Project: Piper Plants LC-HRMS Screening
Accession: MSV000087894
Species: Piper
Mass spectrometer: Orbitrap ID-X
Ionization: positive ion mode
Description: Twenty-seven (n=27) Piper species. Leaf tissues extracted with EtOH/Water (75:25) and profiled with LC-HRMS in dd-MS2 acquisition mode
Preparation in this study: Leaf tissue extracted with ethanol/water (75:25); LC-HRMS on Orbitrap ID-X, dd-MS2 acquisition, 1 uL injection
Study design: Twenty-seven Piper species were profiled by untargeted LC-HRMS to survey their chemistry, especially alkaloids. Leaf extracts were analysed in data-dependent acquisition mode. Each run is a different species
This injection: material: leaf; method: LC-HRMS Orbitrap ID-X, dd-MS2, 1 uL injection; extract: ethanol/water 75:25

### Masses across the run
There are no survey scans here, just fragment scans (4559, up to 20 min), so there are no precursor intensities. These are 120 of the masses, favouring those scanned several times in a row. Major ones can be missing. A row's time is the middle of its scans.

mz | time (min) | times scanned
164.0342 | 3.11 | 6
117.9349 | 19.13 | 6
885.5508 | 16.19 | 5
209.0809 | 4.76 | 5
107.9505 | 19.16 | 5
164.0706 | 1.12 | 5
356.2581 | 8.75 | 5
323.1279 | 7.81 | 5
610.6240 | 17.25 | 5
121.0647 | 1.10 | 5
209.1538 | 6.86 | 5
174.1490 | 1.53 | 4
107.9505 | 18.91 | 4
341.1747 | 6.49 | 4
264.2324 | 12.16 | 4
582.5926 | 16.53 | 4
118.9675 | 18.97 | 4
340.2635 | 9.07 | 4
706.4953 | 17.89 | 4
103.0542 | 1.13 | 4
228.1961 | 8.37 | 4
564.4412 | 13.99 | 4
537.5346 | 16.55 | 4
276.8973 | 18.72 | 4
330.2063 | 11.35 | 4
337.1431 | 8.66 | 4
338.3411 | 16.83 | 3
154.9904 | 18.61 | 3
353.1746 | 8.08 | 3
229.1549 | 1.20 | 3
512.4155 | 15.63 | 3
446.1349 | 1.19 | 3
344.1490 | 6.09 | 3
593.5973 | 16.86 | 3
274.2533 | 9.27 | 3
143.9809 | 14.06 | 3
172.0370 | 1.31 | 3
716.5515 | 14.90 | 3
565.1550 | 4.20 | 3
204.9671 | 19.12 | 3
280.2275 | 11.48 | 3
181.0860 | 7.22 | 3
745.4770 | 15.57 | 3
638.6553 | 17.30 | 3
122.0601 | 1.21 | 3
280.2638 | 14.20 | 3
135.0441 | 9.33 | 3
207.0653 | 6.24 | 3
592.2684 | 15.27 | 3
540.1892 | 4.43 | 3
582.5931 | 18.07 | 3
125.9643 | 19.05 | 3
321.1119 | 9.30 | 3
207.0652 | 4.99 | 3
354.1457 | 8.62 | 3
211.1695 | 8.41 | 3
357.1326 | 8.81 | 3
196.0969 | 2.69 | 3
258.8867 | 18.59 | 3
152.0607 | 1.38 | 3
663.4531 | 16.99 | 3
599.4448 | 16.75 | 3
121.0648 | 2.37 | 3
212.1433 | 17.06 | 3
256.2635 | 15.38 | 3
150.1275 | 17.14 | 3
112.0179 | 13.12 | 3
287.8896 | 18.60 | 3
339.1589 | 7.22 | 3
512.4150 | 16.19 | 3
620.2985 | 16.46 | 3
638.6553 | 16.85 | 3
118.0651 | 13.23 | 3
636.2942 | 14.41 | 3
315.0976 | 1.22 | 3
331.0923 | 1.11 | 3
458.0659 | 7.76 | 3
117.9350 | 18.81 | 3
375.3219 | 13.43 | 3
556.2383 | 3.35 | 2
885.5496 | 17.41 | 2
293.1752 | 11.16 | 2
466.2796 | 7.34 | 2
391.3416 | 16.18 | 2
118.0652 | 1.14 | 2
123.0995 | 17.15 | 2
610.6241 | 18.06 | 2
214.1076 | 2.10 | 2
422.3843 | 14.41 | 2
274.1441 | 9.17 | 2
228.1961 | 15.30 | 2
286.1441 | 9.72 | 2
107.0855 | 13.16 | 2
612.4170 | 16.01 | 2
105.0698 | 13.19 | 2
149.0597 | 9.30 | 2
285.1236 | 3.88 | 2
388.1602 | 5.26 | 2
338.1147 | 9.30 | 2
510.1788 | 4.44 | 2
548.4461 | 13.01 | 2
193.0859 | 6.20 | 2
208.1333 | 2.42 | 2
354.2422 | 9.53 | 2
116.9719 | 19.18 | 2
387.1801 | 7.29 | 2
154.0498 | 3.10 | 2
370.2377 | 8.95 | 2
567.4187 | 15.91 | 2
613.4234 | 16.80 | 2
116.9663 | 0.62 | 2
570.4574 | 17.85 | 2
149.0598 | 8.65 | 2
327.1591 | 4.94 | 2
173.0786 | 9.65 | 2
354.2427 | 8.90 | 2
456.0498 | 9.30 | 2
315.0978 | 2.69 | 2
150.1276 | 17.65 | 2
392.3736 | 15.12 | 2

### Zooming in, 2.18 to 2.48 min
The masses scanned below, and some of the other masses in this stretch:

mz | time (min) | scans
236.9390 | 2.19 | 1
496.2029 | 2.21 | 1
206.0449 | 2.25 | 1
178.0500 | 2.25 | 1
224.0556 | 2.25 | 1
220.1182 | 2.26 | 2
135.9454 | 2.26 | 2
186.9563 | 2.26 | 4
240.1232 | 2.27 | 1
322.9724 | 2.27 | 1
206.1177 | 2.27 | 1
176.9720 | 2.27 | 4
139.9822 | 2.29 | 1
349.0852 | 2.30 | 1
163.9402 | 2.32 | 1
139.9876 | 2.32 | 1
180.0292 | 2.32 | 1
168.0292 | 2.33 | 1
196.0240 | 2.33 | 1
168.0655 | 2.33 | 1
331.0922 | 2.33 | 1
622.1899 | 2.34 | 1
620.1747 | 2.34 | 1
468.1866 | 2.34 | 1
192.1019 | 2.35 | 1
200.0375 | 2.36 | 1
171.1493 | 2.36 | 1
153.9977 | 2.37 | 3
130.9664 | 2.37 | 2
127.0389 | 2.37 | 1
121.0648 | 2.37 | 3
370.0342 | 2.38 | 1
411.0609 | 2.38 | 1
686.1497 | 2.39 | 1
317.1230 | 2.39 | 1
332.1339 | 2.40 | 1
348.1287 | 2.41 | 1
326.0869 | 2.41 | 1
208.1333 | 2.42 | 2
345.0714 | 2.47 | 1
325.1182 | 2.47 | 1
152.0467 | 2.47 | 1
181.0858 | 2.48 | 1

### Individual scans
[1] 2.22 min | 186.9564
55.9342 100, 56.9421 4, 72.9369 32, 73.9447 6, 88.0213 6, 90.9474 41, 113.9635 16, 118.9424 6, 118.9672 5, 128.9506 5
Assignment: Reads as inorganic or metal-containing ion. Confidence 0.80.

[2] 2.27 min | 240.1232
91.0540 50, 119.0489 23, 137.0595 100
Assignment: Composition C12H18NO4+; not identified further. Confidence 1.00.
Fragment ions:
  m/z 91.0540 C7H7+
  m/z 119.0489 C8H7O+
  m/z 137.0595 C8H9O2+

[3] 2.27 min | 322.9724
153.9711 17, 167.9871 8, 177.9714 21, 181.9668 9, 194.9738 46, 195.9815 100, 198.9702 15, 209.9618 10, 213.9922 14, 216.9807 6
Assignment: Reads as inorganic or metal-containing ion. Confidence 0.65.

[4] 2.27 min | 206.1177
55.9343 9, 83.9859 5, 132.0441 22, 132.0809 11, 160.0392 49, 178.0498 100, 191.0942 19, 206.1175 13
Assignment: Tentative composition C12H16NO2+. Possibly formed in the source. Much of the strong signal is not assigned to this ion.

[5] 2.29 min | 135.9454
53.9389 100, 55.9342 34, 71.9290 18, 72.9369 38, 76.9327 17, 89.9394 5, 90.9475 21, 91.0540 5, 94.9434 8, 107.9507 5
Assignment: Reads as inorganic or metal-containing ion. Confidence 0.80.

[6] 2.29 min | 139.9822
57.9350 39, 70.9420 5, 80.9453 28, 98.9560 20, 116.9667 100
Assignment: Reads as inorganic or metal-containing ion. Confidence 0.80.

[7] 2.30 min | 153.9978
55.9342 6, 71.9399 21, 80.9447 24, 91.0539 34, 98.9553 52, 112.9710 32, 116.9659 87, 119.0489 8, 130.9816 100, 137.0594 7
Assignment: Reads as inorganic or metal-containing ion. Confidence 0.80.

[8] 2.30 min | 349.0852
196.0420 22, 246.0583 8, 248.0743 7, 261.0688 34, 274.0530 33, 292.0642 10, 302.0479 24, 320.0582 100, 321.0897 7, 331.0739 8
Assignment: Ion C16H17N2O5S+, likely [M+H]+ of C16H16N2O5S; structure open. Confidence 0.77.
Fragment ions:
  m/z 196.0420 C9H10NO2S+
  m/z 246.0583 C13H12NO2S+
  m/z 248.0743 C13H14NO2S+
  m/z 261.0688 C13H13N2O2S+
  m/z 274.0530 C14H12NO3S+
  m/z 292.0642 C14H14NO4S+
  m/z 302.0479 C15H12NO4S+
  m/z 320.0582 C15H14NO5S+
  m/z 321.0897 C15H17N2O4S+
  m/z 331.0739 C16H15N2O4S+

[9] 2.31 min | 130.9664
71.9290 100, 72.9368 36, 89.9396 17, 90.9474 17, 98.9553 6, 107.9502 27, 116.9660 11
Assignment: Reads as inorganic or metal-containing ion. Confidence 0.80.

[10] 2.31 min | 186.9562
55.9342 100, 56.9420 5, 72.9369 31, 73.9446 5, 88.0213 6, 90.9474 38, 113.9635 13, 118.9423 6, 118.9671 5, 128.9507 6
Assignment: Reads as inorganic or metal-containing ion. Confidence 0.80.

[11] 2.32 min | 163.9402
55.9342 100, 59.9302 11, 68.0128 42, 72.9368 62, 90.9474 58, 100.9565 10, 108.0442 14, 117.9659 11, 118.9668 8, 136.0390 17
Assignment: Probably not a sample metabolite as such: iron adduct ion, FeC2H4O5+. Confidence 0.79.

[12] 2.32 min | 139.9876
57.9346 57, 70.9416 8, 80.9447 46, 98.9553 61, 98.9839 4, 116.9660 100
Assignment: Reads as inorganic or metal-containing ion. Confidence 0.80.

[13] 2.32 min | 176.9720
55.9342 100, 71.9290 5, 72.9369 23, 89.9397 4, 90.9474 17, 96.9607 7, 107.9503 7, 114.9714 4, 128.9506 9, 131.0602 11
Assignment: Reads as inorganic or metal-containing ion. Confidence 0.80.

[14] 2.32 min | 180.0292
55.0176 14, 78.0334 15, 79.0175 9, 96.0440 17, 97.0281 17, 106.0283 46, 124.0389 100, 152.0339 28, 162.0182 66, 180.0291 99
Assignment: Ion C8H6NO4+, likely [M+H]+ of C8H5NO4; structure open. Confidence 0.79.
Ranked candidates for C8H5NO4 [M+H]+:
  4,5-dihydroxy-1H-indole-2,3-dione, O=C1Nc2ccc(O)c(O)c2C1=O 0.07
  5,7-dihydroxy-1H-indole-2,3-dione, O=C1Nc2c(O)cc(O)cc2C1=O 0.04
  something else 0.89
Fragment ions:
  m/z 55.0176 C3H3O+
  m/z 78.0334 C5H4N+
  m/z 79.0175 C5H3O+
  m/z 96.0440 C5H6NO+
  m/z 97.0281 C5H5O2+
  m/z 106.0283 C6H4NO+
  m/z 124.0389 C6H6NO2+
  m/z 152.0339 C7H6NO3+
  m/z 180.0291 C8H6NO4+ (precursor)

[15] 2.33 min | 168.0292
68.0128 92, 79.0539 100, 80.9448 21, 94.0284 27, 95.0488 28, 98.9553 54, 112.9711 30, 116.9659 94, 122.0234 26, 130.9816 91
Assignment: Tentative composition C7H6NO4+. The call may need more than this one scan. Much of the strong signal is not assigned to this ion.

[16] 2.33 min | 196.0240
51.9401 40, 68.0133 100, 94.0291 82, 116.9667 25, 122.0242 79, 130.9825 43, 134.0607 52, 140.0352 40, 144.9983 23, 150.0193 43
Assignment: Composition C8H6NO5+; not identified further. Much of the strong signal is not assigned to this ion.

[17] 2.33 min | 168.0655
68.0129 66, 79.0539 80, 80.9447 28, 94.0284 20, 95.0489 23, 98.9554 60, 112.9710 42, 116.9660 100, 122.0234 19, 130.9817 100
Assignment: Tentative composition C8H10NO3+. Much of the strong signal is not assigned to this ion.

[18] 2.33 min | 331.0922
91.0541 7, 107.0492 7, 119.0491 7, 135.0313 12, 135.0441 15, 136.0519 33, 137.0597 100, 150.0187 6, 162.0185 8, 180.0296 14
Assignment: Small ions: 137.0597 C8H9O2+, 107.0492 C7H7O+, 91.0541 C7H7+. No confident formula. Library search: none.

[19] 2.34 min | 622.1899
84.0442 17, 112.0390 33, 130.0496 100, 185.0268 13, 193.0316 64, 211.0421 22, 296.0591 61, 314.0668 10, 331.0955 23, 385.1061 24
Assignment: Small ions: 130.0496 C5H8NO3+, 112.0390 C5H6NO2+, 84.0442 C4H6NO+. Possible markers: 84.0442 (glutamate or glutamine fragment). No confident formula. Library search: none.

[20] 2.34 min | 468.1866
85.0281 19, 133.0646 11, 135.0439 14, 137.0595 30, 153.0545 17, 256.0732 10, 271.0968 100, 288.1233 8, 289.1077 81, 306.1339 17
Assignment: Tentative composition C22H30NO10+. Confidence 0.60.
Fragment ions:
  m/z 85.0281 C4H5O2+
  m/z 133.0646 C9H9O+
  m/z 135.0439 C8H7O2+
  m/z 137.0595 C8H9O2+
  m/z 153.0545 C8H9O3+
  m/z 256.0732 C15H12O4+•
  m/z 271.0968 C16H15O4+
  m/z 288.1233 C16H18NO4+
  m/z 306.1339 C16H20NO5+

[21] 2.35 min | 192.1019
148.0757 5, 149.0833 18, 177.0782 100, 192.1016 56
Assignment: Composition C11H14NO2+; not identified further. Confidence 0.99.
Fragment ions:
  m/z 148.0757 C9H10NO+
  m/z 149.0833 C9H11NO+•
  m/z 177.0782 C10H11NO2+•
  m/z 192.1016 C11H14NO2+ (precursor)

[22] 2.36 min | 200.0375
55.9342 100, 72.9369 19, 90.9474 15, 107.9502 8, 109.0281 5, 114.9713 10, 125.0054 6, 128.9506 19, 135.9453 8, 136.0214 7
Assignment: Reads as inorganic or metal-containing ion. Confidence 0.80.

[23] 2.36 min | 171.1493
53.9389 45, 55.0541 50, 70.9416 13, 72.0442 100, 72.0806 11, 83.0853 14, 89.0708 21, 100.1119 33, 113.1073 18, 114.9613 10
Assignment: Ion C9H19N2O+, likely [M+H]+ of C9H18N2O; structure open. Confidence 0.98.
Ranked candidates for C9H18N2O [M+H]+:
  3-Cyclohexyl-1,1-dimethylurea, CN(C)C(=O)NC1CCCCC1 0.34
  something else 0.66
Fragment ions:
  m/z 55.0541 C4H7+
  m/z 72.0442 C3H6NO+
  m/z 72.0806 C4H10N+
  m/z 83.0853 C6H11+
  m/z 89.0708 C3H9N2O+
  m/z 100.1119 C6H14N+
  m/z 113.1073 C6H13N2+

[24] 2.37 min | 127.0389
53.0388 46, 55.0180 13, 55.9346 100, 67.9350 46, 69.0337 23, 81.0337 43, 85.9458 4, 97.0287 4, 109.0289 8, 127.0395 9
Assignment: Composition C6H7O3+; not identified further. Much of the strong signal is not assigned to this ion.

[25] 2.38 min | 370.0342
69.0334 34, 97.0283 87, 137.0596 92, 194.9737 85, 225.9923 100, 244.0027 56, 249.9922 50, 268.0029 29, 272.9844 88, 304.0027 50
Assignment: Probably not a sample metabolite as such: iron adduct ion, FeC14H18O8+. Confidence 0.73.

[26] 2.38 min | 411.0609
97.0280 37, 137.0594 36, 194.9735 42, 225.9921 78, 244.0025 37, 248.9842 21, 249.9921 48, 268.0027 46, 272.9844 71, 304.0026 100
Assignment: Probably not a sample metabolite as such: iron adduct ion, FeC16H21NO8+. Confidence 0.67.

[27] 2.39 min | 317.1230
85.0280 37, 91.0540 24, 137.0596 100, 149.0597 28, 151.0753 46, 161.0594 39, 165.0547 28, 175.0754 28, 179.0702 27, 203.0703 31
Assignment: Tentatively Hydroxytyrosol 1-O-glucoside, OCC1OC(OCCc2ccc(O)c(O)c2)C(O)C(O)C1O or a related isomer (C14H20O8, [M+H]+). Confidence 0.56.
Ranked candidates for C14H20O8 [M+H]+:
  Hydroxytyrosol 1-O-glucoside, OCC1OC(OCCc2ccc(O)c(O)c2)C(O)C(O)C1O 0.11
  something else 0.89
Fragment ions:
  m/z 85.0280 C4H5O2+
  m/z 91.0540 C7H7+
  m/z 137.0596 C8H9O2+
  m/z 149.0597 C9H9O2+
  m/z 151.0753 C9H11O2+
  m/z 161.0594 C10H9O2+
  m/z 165.0547 C9H9O3+
  m/z 175.0754 C11H11O2+
  m/z 179.0702 C10H11O3+
  m/z 203.0703 C12H11O3+

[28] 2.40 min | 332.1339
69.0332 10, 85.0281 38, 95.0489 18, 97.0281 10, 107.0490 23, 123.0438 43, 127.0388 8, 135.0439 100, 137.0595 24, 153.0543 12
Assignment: Level 3: related to the [M+NH4]+ ion of 3-[4-[(2S,3R,4S,5S,6R)-3,4,5-trihydroxy-6-(hydroxymethyl)oxan-2-yl]oxyphenyl]prop-2-enoic acid, O=C(O)C=Cc1ccc(OC2OC(CO)C(O)C(O)C2O)cc1, with -C (-12.0000 Da). (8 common, 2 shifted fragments) Ion C14H22NO8+, neutral C14H18O8. Treat the relationship as a lead only.
Fragment ions:
  m/z 69.0332 C4H5O+
  m/z 85.0281 C4H5O2+
  m/z 95.0489 C6H7O+
  m/z 97.0281 C5H5O2+
  m/z 107.0490 C7H7O+
  m/z 123.0438 C7H7O2+
  m/z 127.0388 C6H7O3+
  m/z 135.0439 C8H7O2+

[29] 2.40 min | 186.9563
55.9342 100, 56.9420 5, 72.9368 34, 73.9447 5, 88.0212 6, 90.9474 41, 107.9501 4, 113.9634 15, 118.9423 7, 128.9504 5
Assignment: Reads as inorganic or metal-containing ion. Confidence 0.80.

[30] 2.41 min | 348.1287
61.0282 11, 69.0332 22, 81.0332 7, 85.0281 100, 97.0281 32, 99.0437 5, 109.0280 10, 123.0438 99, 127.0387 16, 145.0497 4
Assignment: Ion C14H22NO9+, likely [M+NH4]+ of C14H18O9; structure open. Confidence 0.99.
Ranked candidates for C14H18O9 [M+NH4]+:
  O=C(O)Cc1ccc(O)c(OC2OC(CO)C(O)C(O)C2O)c1 0.11
  O=C(O)Cc1ccc(O)cc1OC1OC(CO)C(O)C(O)C1O 0.11
  Phenylacetic acid + 2O, O-Hex, O=C(O)Cc1cc(O)ccc1OC1OC(CO)C(O)C(O)C1O 0.05
  O=C(O)Cc1ccc(OC2OC(CO)C(O)C(O)C2O)c(O)c1 (in silico) 0.05
  something else 0.68
Fragment ions:
  m/z 61.0282 C2H5O2+
  m/z 69.0332 C4H5O+
  m/z 81.0332 C5H5O+
  m/z 85.0281 C4H5O2+
  m/z 97.0281 C5H5O2+
  m/z 99.0437 C5H7O2+
  m/z 109.0280 C6H5O2+
  m/z 123.0438 C7H7O2+
  m/z 127.0387 C6H7O3+
  m/z 145.0497 C6H9O4+

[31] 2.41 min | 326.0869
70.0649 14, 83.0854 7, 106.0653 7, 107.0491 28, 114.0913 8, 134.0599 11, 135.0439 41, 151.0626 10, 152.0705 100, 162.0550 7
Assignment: Tentative composition C14H16NO8+. Confidence 0.79.
Fragment ions:
  m/z 70.0649 C4H8N+
  m/z 83.0854 C6H11+
  m/z 106.0653 C7H8N+
  m/z 107.0491 C7H7O+
  m/z 114.0913 C6H12NO+
  m/z 134.0599 C8H8NO+
  m/z 135.0439 C8H7O2+
  m/z 152.0705 C8H10NO2+
  m/z 162.0550 C9H8NO2+

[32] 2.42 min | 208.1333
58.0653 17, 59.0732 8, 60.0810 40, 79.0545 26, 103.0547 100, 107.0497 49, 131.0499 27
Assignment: Composition C12H18NO2+; not identified further. Confidence 1.00.
Fragment ions:
  m/z 58.0653 C3H8N+
  m/z 60.0810 C3H10N+
  m/z 79.0545 C6H7+
  m/z 103.0547 C8H7+
  m/z 107.0497 C7H7O+

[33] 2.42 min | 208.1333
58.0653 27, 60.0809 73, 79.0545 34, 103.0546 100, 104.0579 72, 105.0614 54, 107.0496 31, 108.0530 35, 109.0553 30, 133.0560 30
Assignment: Composition C12H18NO2+; not identified further. Much of the strong signal is not assigned to this ion.

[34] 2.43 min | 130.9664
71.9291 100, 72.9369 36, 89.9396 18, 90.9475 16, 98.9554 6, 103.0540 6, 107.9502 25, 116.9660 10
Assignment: Reads as inorganic or metal-containing ion. Confidence 0.80.

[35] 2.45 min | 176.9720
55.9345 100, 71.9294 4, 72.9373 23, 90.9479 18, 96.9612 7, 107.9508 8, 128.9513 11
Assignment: Reads as inorganic or metal-containing ion. Confidence 0.80.

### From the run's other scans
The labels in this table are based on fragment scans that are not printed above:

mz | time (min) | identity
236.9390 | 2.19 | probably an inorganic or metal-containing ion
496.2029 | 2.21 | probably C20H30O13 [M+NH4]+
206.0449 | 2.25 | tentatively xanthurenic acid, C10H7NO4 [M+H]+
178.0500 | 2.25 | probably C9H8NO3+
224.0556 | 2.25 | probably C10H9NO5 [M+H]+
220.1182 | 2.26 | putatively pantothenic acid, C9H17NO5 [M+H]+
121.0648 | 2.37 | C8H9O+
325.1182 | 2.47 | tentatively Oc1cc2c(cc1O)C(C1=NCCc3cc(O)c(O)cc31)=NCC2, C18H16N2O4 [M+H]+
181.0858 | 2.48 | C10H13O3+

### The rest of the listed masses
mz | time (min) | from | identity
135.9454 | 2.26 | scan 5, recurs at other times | probably an inorganic or metal-containing ion (perhaps background, or a peak's tail)
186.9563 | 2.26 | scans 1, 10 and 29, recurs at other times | probably an inorganic or metal-containing ion (perhaps background, or a peak's tail)
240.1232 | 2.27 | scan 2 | C12H18NO4+
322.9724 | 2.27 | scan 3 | probably an inorganic or metal-containing ion
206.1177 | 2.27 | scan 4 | tentatively C12H16NO2+ (the spectrum may be mixed)
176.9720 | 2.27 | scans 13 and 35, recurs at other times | probably an inorganic or metal-containing ion (perhaps background, or a peak's tail)
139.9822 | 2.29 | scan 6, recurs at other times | probably an inorganic or metal-containing ion (perhaps background, or a peak's tail)
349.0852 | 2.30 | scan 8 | probably C16H16N2O5S [M+H]+
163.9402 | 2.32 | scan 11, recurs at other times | probably an iron adduct ion (perhaps background, or a peak's tail)
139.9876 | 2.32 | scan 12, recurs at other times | probably an inorganic or metal-containing ion (perhaps background, or a peak's tail)
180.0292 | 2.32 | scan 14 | probably C8H5NO4 [M+H]+
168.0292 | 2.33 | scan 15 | tentatively C7H6NO4+ (the spectrum may be mixed)
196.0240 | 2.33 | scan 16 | probably C8H6NO5+ (the spectrum may be mixed)
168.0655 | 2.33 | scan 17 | tentatively C8H10NO3+ (the spectrum may be mixed)
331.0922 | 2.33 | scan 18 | unlabelled
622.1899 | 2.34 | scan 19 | unlabelled
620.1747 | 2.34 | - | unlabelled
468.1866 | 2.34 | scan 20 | tentatively C22H30NO10+
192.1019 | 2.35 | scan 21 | C11H14NO2+
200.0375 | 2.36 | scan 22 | probably an inorganic or metal-containing ion
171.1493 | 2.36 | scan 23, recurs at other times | probably C9H18N2O [M+H]+ (perhaps background, or a peak's tail)
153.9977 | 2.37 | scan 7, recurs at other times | probably an inorganic or metal-containing ion (perhaps background, or a peak's tail)
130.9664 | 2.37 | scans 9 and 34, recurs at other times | probably an inorganic or metal-containing ion (perhaps background, or a peak's tail)
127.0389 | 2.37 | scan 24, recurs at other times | probably C6H7O3+ (the spectrum may be mixed) (perhaps background, or a peak's tail)
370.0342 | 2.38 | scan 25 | probably an iron adduct ion
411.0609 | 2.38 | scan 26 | probably an iron adduct ion
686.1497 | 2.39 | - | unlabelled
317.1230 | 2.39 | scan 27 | tentatively Hydroxytyrosol 1-O-glucoside or an isomer, C14H20O8 [M+H]+
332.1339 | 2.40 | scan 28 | probably C14H18O8 [M+NH4]+
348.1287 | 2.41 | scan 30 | probably C14H18O9 [M+NH4]+
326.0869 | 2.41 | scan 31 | tentatively C14H16NO8+
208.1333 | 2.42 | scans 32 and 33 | C12H18NO2+
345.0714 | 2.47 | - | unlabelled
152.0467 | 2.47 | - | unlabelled